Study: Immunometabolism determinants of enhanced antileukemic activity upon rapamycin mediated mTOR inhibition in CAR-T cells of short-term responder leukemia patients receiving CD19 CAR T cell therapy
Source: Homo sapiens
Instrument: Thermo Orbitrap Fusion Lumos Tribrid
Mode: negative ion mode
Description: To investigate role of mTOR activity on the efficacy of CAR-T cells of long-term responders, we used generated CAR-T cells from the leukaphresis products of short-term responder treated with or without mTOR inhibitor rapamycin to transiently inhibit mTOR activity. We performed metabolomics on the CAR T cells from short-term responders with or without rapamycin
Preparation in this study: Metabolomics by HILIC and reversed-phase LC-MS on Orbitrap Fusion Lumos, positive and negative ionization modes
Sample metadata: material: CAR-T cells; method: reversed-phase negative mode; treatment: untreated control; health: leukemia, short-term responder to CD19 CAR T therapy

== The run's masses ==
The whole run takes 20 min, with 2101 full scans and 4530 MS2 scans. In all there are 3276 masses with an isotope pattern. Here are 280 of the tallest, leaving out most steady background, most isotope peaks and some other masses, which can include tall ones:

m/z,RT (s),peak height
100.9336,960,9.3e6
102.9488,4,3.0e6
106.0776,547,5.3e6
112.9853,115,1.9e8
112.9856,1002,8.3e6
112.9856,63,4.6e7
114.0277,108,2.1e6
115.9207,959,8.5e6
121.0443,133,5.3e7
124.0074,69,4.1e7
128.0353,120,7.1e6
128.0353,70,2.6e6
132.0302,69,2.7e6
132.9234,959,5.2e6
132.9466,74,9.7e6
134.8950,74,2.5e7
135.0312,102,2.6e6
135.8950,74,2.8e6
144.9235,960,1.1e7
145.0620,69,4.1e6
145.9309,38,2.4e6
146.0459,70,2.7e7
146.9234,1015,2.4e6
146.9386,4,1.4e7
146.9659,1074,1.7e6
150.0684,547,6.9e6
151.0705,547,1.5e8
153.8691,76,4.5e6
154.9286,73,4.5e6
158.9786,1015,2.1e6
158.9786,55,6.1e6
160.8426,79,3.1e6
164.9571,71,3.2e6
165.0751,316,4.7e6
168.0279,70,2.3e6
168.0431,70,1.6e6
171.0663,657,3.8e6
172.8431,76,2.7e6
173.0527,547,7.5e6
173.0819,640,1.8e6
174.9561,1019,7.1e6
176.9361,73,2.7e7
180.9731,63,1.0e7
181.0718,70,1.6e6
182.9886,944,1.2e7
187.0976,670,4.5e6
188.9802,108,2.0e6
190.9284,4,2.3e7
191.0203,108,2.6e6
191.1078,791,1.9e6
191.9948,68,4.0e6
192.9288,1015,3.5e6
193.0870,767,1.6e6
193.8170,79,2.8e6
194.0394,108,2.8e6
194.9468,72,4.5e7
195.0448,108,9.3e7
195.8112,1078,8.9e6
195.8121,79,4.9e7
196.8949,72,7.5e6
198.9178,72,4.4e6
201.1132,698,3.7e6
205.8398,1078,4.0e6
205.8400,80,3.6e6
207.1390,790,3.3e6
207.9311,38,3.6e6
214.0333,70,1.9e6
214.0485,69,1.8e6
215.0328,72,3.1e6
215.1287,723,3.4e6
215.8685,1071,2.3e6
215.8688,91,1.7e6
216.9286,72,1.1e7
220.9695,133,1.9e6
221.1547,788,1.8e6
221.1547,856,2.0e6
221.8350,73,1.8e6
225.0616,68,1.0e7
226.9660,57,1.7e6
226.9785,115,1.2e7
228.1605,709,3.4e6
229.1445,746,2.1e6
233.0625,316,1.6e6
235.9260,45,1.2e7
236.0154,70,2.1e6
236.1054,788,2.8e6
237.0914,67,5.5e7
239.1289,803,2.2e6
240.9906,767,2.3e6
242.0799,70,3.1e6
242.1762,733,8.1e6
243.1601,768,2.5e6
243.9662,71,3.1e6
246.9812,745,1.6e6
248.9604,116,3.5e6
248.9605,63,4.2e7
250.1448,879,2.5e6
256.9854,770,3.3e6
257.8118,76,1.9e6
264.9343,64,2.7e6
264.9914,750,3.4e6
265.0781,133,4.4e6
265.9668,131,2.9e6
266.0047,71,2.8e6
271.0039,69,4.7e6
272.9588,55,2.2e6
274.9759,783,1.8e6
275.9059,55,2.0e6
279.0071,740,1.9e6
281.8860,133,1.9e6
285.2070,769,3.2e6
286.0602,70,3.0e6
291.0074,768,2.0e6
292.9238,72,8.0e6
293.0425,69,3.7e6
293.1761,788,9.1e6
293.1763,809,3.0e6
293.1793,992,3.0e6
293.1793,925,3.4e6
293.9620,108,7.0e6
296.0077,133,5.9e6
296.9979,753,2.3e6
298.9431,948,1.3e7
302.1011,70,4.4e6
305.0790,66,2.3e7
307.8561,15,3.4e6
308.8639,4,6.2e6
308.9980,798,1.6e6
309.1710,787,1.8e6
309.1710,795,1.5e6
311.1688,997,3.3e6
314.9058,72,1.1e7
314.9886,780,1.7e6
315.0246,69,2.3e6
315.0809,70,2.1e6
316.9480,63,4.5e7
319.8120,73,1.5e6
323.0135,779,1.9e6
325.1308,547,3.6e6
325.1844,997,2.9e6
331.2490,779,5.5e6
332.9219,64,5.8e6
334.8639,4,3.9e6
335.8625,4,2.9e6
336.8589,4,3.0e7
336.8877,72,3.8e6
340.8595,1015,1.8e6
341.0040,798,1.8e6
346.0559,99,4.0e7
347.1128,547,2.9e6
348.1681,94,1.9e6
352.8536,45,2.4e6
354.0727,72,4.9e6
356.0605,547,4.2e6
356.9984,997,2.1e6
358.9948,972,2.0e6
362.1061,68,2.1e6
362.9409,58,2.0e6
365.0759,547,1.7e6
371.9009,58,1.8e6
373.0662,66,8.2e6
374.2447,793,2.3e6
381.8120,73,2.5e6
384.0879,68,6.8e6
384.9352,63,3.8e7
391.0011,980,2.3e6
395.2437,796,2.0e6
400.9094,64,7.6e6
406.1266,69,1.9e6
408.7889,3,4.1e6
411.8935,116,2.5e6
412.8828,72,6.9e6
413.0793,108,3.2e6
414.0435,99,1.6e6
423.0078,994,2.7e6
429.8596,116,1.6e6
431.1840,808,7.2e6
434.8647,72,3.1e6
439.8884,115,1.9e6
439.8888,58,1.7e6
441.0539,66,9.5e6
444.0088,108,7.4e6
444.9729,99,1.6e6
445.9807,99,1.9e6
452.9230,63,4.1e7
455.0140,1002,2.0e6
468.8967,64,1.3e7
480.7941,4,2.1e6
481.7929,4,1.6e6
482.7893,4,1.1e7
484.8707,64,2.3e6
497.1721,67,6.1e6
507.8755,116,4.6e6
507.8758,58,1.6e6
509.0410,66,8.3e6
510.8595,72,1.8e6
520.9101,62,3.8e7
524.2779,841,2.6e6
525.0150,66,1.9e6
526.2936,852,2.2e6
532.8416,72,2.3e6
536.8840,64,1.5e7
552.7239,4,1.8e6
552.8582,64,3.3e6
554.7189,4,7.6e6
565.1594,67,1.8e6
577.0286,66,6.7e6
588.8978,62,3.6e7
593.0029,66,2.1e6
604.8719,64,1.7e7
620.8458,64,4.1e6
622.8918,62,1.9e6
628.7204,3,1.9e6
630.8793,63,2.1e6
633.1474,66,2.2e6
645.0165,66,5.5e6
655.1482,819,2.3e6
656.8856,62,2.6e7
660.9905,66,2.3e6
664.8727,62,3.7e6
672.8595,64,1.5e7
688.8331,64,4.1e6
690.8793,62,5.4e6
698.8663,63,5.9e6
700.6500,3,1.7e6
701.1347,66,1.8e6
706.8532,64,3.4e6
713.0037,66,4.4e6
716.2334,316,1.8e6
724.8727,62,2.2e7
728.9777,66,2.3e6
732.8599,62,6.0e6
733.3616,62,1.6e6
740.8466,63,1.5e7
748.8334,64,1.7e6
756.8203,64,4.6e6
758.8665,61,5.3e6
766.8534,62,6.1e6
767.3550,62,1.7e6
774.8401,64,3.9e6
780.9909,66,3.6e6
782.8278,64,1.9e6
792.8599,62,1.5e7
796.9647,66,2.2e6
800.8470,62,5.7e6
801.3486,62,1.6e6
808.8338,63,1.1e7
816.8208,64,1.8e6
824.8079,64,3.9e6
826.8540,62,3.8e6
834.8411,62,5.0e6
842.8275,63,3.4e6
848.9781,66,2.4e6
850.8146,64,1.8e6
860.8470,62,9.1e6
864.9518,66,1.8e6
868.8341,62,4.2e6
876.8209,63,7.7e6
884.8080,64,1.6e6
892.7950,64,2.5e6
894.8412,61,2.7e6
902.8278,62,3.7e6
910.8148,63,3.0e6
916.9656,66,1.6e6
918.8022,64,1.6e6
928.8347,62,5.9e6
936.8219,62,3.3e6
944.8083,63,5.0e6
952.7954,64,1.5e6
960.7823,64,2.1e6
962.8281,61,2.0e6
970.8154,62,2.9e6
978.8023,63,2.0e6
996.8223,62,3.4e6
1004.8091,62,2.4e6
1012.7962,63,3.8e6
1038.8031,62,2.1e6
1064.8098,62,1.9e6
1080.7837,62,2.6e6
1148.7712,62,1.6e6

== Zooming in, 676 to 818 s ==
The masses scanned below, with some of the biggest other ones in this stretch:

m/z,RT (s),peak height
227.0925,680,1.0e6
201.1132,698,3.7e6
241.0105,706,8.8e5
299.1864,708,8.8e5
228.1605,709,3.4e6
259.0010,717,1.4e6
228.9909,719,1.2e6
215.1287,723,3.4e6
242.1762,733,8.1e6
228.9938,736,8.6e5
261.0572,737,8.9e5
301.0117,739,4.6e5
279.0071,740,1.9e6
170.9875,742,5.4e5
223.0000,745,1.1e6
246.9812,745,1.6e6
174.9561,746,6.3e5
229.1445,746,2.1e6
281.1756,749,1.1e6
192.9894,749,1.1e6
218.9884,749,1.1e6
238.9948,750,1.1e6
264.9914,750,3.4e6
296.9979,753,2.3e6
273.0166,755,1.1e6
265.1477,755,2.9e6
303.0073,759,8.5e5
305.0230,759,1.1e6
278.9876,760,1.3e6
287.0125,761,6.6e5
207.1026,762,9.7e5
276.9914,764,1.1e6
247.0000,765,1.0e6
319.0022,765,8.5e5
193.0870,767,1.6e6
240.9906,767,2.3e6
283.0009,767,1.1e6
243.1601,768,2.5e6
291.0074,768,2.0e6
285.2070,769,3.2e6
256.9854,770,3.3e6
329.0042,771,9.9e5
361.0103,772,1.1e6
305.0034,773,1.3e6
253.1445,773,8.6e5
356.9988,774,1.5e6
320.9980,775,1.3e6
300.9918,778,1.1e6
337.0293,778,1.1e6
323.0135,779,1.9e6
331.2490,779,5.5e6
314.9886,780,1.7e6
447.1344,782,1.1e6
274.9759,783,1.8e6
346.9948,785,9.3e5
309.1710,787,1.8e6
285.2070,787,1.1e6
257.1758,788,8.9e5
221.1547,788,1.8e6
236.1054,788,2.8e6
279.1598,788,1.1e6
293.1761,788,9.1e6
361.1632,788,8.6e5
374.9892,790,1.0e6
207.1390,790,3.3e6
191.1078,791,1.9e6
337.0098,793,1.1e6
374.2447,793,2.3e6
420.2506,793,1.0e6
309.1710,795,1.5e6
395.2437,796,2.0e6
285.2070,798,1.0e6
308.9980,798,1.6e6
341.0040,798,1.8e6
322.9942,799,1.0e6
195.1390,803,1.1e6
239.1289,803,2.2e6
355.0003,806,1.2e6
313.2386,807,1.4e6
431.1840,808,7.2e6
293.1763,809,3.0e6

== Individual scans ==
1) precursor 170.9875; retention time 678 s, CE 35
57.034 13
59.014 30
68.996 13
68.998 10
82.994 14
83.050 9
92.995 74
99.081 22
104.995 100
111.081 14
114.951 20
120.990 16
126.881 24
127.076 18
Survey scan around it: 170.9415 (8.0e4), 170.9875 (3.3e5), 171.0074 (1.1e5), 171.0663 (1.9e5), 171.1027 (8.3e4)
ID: Tentative composition C5F5O-. The spectrum may be mixed.
Fragment ions: 68.996 CF3- | 82.994 C4FO- (CF4 lost) | 92.995 C3F3- (C2F2O lost) | 104.995 C4F3- (CF2O lost) | 120.990 C4F3O- (CF2 lost)

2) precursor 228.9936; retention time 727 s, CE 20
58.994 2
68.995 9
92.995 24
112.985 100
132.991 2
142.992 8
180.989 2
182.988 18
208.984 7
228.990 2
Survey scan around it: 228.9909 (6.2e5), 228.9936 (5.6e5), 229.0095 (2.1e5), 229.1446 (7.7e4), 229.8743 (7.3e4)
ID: Ion formula C4H3F6O4-; adduct and structure open.
Fragment ions: 68.995 CF3- | 92.995 C3F3- | 112.985 C2F3O2- | 142.992 C4F5- | 182.988 C3HF6O2- (CH2O2 lost)

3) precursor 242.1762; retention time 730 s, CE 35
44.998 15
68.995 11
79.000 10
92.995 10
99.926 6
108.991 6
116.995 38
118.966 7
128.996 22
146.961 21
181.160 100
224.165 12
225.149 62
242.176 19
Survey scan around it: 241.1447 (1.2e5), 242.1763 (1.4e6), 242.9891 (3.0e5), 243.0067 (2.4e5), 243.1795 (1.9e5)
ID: Ion C13H24NO3-, likely [M-H]- of C13H25NO3; structure open. Likely class: Fatty Acyls.
Chance of each structure for C13H25NO3 [M-H]-: 13-amino-13-oxotridecanoic acid, NC(=O)CCCCCCCCCCCC(=O)O (in silico), p=16% | other, p=84%
Fragment ions: 44.998 CHO2- | 181.160 C12H21O- (CH3NO2 lost) | 224.165 C13H22NO2- (H2O lost) | 225.149 C13H21O3- (NH3 lost) | 242.176 precursor

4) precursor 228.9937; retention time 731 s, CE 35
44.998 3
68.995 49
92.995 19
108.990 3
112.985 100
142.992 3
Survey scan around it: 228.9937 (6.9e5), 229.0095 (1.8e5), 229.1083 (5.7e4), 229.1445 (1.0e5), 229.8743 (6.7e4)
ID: Ion formula C4H3F6O4-; adduct and structure open. Likely class: Organooxygen compounds.
Fragment ions: 68.995 CF3- | 92.995 C3F3- | 112.985 C2F3O2-

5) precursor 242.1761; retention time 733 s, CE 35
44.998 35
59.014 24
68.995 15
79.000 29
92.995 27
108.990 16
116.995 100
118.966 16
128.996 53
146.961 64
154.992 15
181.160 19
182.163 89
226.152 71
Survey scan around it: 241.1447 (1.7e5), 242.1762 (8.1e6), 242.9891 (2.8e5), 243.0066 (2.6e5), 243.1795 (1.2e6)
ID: Ion formula C13H24NO3-; adduct and structure open. A better scan would help confirm this. Much of the strong signal is not assigned to this ion.

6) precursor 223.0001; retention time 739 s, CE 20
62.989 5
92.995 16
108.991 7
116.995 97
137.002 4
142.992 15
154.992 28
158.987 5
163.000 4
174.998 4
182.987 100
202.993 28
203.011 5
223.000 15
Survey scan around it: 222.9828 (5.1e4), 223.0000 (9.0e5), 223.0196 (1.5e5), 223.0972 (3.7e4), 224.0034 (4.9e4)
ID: Ion C6H2F7O-, likely [M-H]- of C6H3F7O; structure open.
Fragment ions: 92.995 C3F3- | 108.991 C3F3O- | 116.995 C5F3- | 142.992 C4F5- (C2H2F2O lost) | 158.987 C4F5O- (C2H2F2 lost) | 174.998 C5HF6- (CHFO lost) | 202.993 C6HF6O- (HF lost) | 223.000 precursor

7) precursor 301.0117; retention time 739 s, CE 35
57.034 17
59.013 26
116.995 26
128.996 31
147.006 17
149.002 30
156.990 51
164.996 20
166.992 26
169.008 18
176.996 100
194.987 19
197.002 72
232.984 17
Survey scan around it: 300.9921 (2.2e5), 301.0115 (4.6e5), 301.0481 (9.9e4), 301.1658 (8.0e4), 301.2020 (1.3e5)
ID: Unassigned. The spectrum may be mixed.

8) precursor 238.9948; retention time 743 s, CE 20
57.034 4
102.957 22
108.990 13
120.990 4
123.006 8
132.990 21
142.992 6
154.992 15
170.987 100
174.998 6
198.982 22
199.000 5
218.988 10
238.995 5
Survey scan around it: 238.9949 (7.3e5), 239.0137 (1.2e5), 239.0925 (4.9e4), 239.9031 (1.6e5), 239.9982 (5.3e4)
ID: Tentative composition C6H2F7O2-. A better scan would help confirm this.
Fragment ions: 108.990 C3F3O- | 120.990 C4F3O- | 123.006 C4H2F3O- | 142.992 C4F5- (C2H2F2O2 lost) | 174.998 C5HF6- (CHFO2 lost) | 218.988 C6HF6O2- (HF lost) | 238.995 precursor

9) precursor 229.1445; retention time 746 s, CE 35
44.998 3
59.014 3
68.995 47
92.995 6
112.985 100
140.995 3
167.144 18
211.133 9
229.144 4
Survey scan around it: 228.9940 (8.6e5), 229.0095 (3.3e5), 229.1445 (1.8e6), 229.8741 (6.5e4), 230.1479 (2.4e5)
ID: Ion formula C12H21O4-; adduct and structure open. Much of the strong signal is not assigned to this ion.

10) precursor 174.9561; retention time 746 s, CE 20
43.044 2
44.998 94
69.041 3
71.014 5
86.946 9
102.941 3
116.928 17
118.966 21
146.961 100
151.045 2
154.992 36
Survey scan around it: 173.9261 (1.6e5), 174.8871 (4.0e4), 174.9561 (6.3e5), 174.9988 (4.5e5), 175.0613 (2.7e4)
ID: Likely inorganic or metal-containing ion.

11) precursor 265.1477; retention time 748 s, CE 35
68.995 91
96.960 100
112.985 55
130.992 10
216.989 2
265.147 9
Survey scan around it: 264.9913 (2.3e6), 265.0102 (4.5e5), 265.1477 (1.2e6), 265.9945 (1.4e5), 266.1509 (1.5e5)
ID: [M-H]- of C12H26O4S; a weak lead is Dodecyl sulfate, CCCCCCCCCCCCOS(=O)(=O)O or something close to it. Much of the strong signal is not assigned to this ion. The spectrum may be mixed.

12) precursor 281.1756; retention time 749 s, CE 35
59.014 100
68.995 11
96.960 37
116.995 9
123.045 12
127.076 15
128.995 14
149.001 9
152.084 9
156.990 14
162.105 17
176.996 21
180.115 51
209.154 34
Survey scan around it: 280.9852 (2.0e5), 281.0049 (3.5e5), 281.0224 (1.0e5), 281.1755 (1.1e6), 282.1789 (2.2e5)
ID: Ion C16H25O4-, likely [M-H]- of C16H26O4; structure open.
Fragment ions: 59.014 C2H3O2- | 123.045 C7H7O2- | 127.076 C7H11O2- | 162.105 C11H14O-• | 180.115 C11H16O2-• | 209.154 C13H21O2- (C3H4O2 lost)

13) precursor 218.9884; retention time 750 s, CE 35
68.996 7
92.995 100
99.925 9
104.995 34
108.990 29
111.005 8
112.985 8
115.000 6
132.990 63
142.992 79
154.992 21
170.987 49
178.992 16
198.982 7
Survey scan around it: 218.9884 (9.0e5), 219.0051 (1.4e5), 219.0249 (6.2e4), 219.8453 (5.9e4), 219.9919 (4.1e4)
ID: Tentative composition C6HF6O2-.
Fragment ions: 68.996 CF3- | 92.995 C3F3- | 104.995 C4F3- | 108.990 C3F3O- | 112.985 C2F3O2- | 115.000 C5HF2O- | 132.990 C5F3O- (CHF3O lost) | 142.992 C4F5- (C2HFO2 lost) | 170.987 C5F5O- (CHFO lost) | 198.982 C6F5O2- (HF lost)

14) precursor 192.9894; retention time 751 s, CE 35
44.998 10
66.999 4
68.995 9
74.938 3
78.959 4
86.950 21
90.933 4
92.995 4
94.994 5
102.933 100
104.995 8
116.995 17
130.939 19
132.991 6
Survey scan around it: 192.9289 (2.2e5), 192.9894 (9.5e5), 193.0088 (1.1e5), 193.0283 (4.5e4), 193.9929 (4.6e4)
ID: Tentative composition C5F7-. Another ion of the same compound would help confirm this. Much of the strong signal is not assigned to this ion.

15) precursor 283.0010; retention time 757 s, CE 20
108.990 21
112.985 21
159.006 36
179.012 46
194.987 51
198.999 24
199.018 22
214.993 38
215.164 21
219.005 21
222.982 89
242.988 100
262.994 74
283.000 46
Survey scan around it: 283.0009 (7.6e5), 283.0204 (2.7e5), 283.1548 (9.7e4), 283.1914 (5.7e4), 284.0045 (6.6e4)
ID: Precursor loses HF to 262.994.

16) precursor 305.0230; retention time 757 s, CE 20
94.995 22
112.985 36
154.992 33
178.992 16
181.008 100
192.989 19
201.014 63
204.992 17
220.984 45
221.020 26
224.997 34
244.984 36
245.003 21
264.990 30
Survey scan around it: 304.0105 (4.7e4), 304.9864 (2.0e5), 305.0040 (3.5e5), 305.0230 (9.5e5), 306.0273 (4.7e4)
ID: Unknown.

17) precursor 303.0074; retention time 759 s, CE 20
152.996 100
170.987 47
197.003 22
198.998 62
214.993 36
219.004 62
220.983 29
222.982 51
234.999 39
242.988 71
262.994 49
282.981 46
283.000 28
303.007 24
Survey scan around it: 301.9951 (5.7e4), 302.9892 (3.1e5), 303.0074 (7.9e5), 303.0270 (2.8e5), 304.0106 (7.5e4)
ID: Unassigned. The spectrum may be mixed.

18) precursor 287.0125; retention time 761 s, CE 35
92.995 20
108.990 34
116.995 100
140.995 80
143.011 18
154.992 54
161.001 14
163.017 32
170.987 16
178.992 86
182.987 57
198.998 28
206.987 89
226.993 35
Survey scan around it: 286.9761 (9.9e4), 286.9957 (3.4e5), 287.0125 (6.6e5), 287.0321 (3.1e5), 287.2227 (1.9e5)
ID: No annotation. The spectrum may be mixed.

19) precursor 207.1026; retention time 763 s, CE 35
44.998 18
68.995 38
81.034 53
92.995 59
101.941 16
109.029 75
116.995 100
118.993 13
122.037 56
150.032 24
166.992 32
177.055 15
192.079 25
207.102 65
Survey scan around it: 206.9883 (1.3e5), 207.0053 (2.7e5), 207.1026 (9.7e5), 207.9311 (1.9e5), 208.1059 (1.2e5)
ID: Ion C12H15O3-, likely [M-H]- of C12H16O3; structure open.
Chance of each structure for C12H16O3 [M-H]-: 3-hydroxy-2-methyl-5-pentylcyclohexa-2,5-diene-1,4-dione, CCCCCC1=CC(=O)C(C)=C(O)C1=O, p=8% | CCC(C)CC(=O)c1cc(O)ccc1O (in silico), p=5% | 1-(2,5-dihydroxyphenyl)-2,3-dimethylbutan-1-one, CC(C)C(C)C(=O)c1cc(O)ccc1O, p=4% | other, p=83%
Fragment ions: 44.998 CHO2- | 81.034 C5H5O- | 109.029 C6H5O2- (C6H10O lost) | 122.037 C7H6O2-• | 150.032 C8H6O3-• | 177.055 C10H9O3- (C2H6 lost) | 192.079 C11H12O3-• | 207.102 precursor

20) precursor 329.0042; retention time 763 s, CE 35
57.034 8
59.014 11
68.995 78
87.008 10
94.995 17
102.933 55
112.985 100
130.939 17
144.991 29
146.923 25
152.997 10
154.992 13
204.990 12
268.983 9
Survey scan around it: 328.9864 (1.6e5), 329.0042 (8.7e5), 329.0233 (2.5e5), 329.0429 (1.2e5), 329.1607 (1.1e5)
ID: Unassigned. The spectrum may be mixed.

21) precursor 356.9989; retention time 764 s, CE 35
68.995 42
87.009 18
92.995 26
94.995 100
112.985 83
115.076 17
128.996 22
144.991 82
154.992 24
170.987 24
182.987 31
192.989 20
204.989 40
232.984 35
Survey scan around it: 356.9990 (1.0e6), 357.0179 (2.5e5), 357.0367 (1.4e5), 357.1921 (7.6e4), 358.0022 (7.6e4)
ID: Unassigned.

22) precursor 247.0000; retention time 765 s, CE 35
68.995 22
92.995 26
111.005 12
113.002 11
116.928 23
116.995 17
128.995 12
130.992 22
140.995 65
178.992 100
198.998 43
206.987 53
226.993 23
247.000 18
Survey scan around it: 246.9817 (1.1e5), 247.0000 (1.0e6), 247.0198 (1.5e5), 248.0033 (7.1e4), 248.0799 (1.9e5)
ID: Ion C8H2F7O-, likely [M-H]- of C8H3F7O; structure open.
Chance of each structure for C8H3F7O [M-H]-: 4-fluoro-3,5-bis(trifluoromethyl)phenol, Oc1cc(C(F)(F)F)c(F)c(C(F)(F)F)c1, p=10% | 2-fluoro-3,5-bis(trifluoromethyl)phenol, Oc1cc(C(F)(F)F)cc(C(F)(F)F)c1F, p=8% | 3-fluoro-4,5-bis(trifluoromethyl)phenol, Oc1cc(F)c(C(F)(F)F)c(C(F)(F)F)c1, p=7% | 2-fluoro-3,4-bis(trifluoromethyl)phenol, Oc1ccc(C(F)(F)F)c(C(F)(F)F)c1F, p=4% | 3-fluoro-2,5-bis(trifluoromethyl)phenol, Oc1cc(C(F)(F)F)cc(F)c1C(F)(F)F, p=4% | other, p=67%
Fragment ions: 68.995 CF3- | 92.995 C3F3- | 116.995 C5F3- | 198.998 C7HF6- (CHFO lost) | 226.993 C8HF6O- (HF lost) | 247.000 precursor

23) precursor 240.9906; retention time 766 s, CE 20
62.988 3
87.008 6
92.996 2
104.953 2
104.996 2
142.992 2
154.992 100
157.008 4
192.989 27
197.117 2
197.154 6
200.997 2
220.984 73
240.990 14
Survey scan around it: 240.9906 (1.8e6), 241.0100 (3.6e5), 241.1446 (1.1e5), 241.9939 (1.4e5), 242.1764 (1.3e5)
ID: Precursor loses HF to 220.984.

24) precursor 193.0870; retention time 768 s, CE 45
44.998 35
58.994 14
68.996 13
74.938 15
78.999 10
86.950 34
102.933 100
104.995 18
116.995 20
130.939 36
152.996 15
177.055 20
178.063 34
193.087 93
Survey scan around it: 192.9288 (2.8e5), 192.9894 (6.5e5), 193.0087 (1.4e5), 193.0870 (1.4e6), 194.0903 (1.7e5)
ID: Tentative composition C11H13O3-. A better scan would help confirm this. Much of the strong signal is not assigned to this ion.

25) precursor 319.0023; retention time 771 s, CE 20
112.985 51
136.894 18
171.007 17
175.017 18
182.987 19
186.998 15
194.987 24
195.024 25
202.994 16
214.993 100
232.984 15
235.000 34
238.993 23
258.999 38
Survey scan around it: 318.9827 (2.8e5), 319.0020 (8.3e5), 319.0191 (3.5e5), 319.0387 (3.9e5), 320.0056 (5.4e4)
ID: Likely metal adduct ion. The spectrum may be mixed.

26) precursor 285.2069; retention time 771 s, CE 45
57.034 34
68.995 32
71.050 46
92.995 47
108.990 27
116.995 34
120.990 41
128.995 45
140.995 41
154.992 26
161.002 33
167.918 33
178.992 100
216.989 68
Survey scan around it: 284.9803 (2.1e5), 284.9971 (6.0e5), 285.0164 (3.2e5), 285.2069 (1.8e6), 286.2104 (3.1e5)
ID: Ion C16H29O4-, likely [M-H]- of C16H30O4; structure open. Much of the strong signal is not assigned to this ion.

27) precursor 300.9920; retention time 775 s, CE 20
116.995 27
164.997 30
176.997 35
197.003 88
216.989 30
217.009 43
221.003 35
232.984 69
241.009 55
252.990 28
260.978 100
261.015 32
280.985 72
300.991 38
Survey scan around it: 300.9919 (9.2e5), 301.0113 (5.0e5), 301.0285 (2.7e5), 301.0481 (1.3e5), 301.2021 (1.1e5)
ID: Precursor loses HF to 280.985. The spectrum may be mixed.

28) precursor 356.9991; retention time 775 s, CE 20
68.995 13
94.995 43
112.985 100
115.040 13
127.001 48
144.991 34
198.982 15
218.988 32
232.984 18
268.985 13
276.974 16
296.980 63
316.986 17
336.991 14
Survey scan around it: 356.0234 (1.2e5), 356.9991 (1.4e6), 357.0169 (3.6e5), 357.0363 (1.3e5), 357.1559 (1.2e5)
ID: Precursor loses HF to 336.991.

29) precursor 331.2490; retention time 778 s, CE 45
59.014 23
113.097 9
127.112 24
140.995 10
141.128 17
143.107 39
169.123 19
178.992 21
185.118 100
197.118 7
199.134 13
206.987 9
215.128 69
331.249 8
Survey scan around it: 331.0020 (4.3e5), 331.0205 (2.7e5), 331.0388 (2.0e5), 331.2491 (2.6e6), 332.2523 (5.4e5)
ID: [M-H]- of C18H36O5; a weak lead is 10,11,12-trihydroxyoctadecanoic acid, CCCCCCC(O)C(O)C(O)CCCCCCCCC(=O)O or something close to it. Likely class: Fatty Acyls.
Chance of each structure for C18H36O5 [M-H]-: 10,11,12-trihydroxyoctadecanoic acid, CCCCCCC(O)C(O)C(O)CCCCCCCCC(=O)O, p=41% | 9,11,12-trihydroxyoctadecanoic acid, CCCCCCC(O)C(O)CC(O)CCCCCCCC(=O)O, p=4% | other, p=55%
Fragment ions: 59.014 C2H3O2- | 113.097 C7H13O- | 127.112 C8H15O- | 141.128 C9H17O- | 143.107 C8H15O2- | 169.123 C10H17O2- | 185.118 C10H17O3- | 199.134 C11H19O3- | 215.128 C11H19O4- | 331.249 precursor

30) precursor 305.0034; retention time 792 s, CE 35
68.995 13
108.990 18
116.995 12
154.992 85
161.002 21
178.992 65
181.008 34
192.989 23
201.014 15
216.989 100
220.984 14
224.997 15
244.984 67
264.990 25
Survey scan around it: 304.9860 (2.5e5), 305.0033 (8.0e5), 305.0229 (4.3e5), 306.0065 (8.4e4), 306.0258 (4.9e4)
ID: Unassigned.

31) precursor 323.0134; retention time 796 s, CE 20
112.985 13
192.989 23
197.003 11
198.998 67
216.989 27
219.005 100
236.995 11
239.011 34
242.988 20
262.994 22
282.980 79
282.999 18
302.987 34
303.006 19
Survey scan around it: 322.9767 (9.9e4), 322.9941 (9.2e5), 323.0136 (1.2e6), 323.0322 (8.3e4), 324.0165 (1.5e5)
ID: Unknown. The spectrum may be mixed.

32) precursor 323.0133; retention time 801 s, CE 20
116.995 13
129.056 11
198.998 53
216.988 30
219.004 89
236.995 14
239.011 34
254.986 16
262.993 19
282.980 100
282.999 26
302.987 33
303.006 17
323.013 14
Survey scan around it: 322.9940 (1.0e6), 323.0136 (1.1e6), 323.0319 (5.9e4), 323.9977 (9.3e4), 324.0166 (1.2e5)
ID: No confident match or formula. The spectrum may be mixed.

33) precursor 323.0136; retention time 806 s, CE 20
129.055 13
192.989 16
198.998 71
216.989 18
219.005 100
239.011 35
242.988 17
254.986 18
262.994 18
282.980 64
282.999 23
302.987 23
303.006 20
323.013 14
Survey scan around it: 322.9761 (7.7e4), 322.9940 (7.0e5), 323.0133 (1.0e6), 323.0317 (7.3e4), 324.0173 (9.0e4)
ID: Precursor loses HF to 303.006.

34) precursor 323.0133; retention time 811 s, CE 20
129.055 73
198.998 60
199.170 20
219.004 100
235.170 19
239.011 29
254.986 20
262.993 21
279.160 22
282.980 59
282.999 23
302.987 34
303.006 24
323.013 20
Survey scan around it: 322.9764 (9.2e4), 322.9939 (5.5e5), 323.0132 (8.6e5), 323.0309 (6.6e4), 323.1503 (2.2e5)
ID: Unknown. The spectrum may be mixed.

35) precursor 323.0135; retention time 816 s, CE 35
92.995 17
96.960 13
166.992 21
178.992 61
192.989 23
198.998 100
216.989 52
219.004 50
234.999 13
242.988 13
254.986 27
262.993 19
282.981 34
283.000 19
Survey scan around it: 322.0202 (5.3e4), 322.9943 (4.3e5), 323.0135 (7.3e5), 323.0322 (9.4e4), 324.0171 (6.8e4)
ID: Precursor loses C2H4O2 to 262.993.

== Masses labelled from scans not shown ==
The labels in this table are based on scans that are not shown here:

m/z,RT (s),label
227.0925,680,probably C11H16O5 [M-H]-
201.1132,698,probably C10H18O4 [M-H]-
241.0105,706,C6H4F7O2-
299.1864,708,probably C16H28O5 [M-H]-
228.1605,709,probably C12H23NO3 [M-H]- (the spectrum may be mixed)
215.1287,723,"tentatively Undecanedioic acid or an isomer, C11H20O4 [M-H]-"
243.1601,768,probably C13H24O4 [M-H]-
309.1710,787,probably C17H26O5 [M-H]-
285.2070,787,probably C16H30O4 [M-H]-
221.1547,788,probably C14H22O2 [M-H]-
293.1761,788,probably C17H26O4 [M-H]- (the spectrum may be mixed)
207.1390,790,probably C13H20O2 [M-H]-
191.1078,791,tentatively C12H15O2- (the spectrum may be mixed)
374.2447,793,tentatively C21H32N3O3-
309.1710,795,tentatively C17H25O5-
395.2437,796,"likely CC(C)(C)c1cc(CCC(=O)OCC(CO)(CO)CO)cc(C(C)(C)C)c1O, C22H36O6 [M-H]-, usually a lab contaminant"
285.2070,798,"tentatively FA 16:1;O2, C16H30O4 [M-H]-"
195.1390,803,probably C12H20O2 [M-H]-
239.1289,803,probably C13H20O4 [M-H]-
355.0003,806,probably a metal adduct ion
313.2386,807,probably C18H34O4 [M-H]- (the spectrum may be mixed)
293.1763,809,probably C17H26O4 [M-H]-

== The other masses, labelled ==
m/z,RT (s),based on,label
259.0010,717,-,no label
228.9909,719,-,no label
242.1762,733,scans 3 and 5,probably C13H25NO3 [M-H]-
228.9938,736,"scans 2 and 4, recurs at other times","C4H3F6O4- (perhaps background, or a peak's tail)"
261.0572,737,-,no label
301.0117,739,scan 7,no label
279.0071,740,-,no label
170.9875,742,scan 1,tentatively C5F5O- (the spectrum may be mixed)
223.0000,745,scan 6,probably C6H3F7O [M-H]-
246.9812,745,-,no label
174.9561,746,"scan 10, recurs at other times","probably an inorganic or metal-containing ion (perhaps background, or a peak's tail)"
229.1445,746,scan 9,probably C12H21O4- (the spectrum may be mixed)
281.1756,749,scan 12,probably C16H26O4 [M-H]-
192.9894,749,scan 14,tentatively C5F7- (the spectrum may be mixed)
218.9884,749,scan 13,tentatively C6HF6O2-
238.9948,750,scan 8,tentatively C6H2F7O2-
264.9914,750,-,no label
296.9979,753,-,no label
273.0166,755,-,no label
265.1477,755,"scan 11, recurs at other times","tentatively Dodecyl sulfate or an isomer, C12H26O4S [M-H]- (the spectrum may be mixed), usually a lab contaminant (perhaps background, or a peak's tail)"
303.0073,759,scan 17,no label
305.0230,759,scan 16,no label
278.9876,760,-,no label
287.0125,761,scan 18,no label
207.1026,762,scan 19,probably C12H16O3 [M-H]-
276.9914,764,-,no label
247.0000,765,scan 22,probably C8H3F7O [M-H]-
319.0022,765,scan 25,probably a metal adduct ion
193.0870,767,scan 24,tentatively C11H13O3- (the spectrum may be mixed)
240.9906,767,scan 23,no label
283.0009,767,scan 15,no label
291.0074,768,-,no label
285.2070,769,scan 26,probably C16H30O4 [M-H]- (the spectrum may be mixed)
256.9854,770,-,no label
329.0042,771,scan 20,no label
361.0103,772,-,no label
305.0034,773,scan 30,no label
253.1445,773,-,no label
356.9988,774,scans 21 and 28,no label
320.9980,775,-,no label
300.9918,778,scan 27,no label
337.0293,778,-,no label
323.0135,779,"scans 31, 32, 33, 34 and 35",no label
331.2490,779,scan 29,"tentatively 10,11,12-trihydroxyoctadecanoic acid or an isomer, C18H36O5 [M-H]-"
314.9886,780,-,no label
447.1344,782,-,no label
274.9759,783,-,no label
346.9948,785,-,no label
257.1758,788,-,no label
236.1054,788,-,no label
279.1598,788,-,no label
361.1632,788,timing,probably [M-H+HCOONa]- of the molecule that gives 293.1761 (C17H26O4)
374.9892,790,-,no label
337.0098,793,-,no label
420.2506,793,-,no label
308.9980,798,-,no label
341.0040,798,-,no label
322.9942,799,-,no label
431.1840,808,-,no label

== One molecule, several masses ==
- At 788 s, 2 masses probably come from one molecule, C17H26O4: 293.1761 [M-H]- and 361.1632 [M-H+HCOONa]-.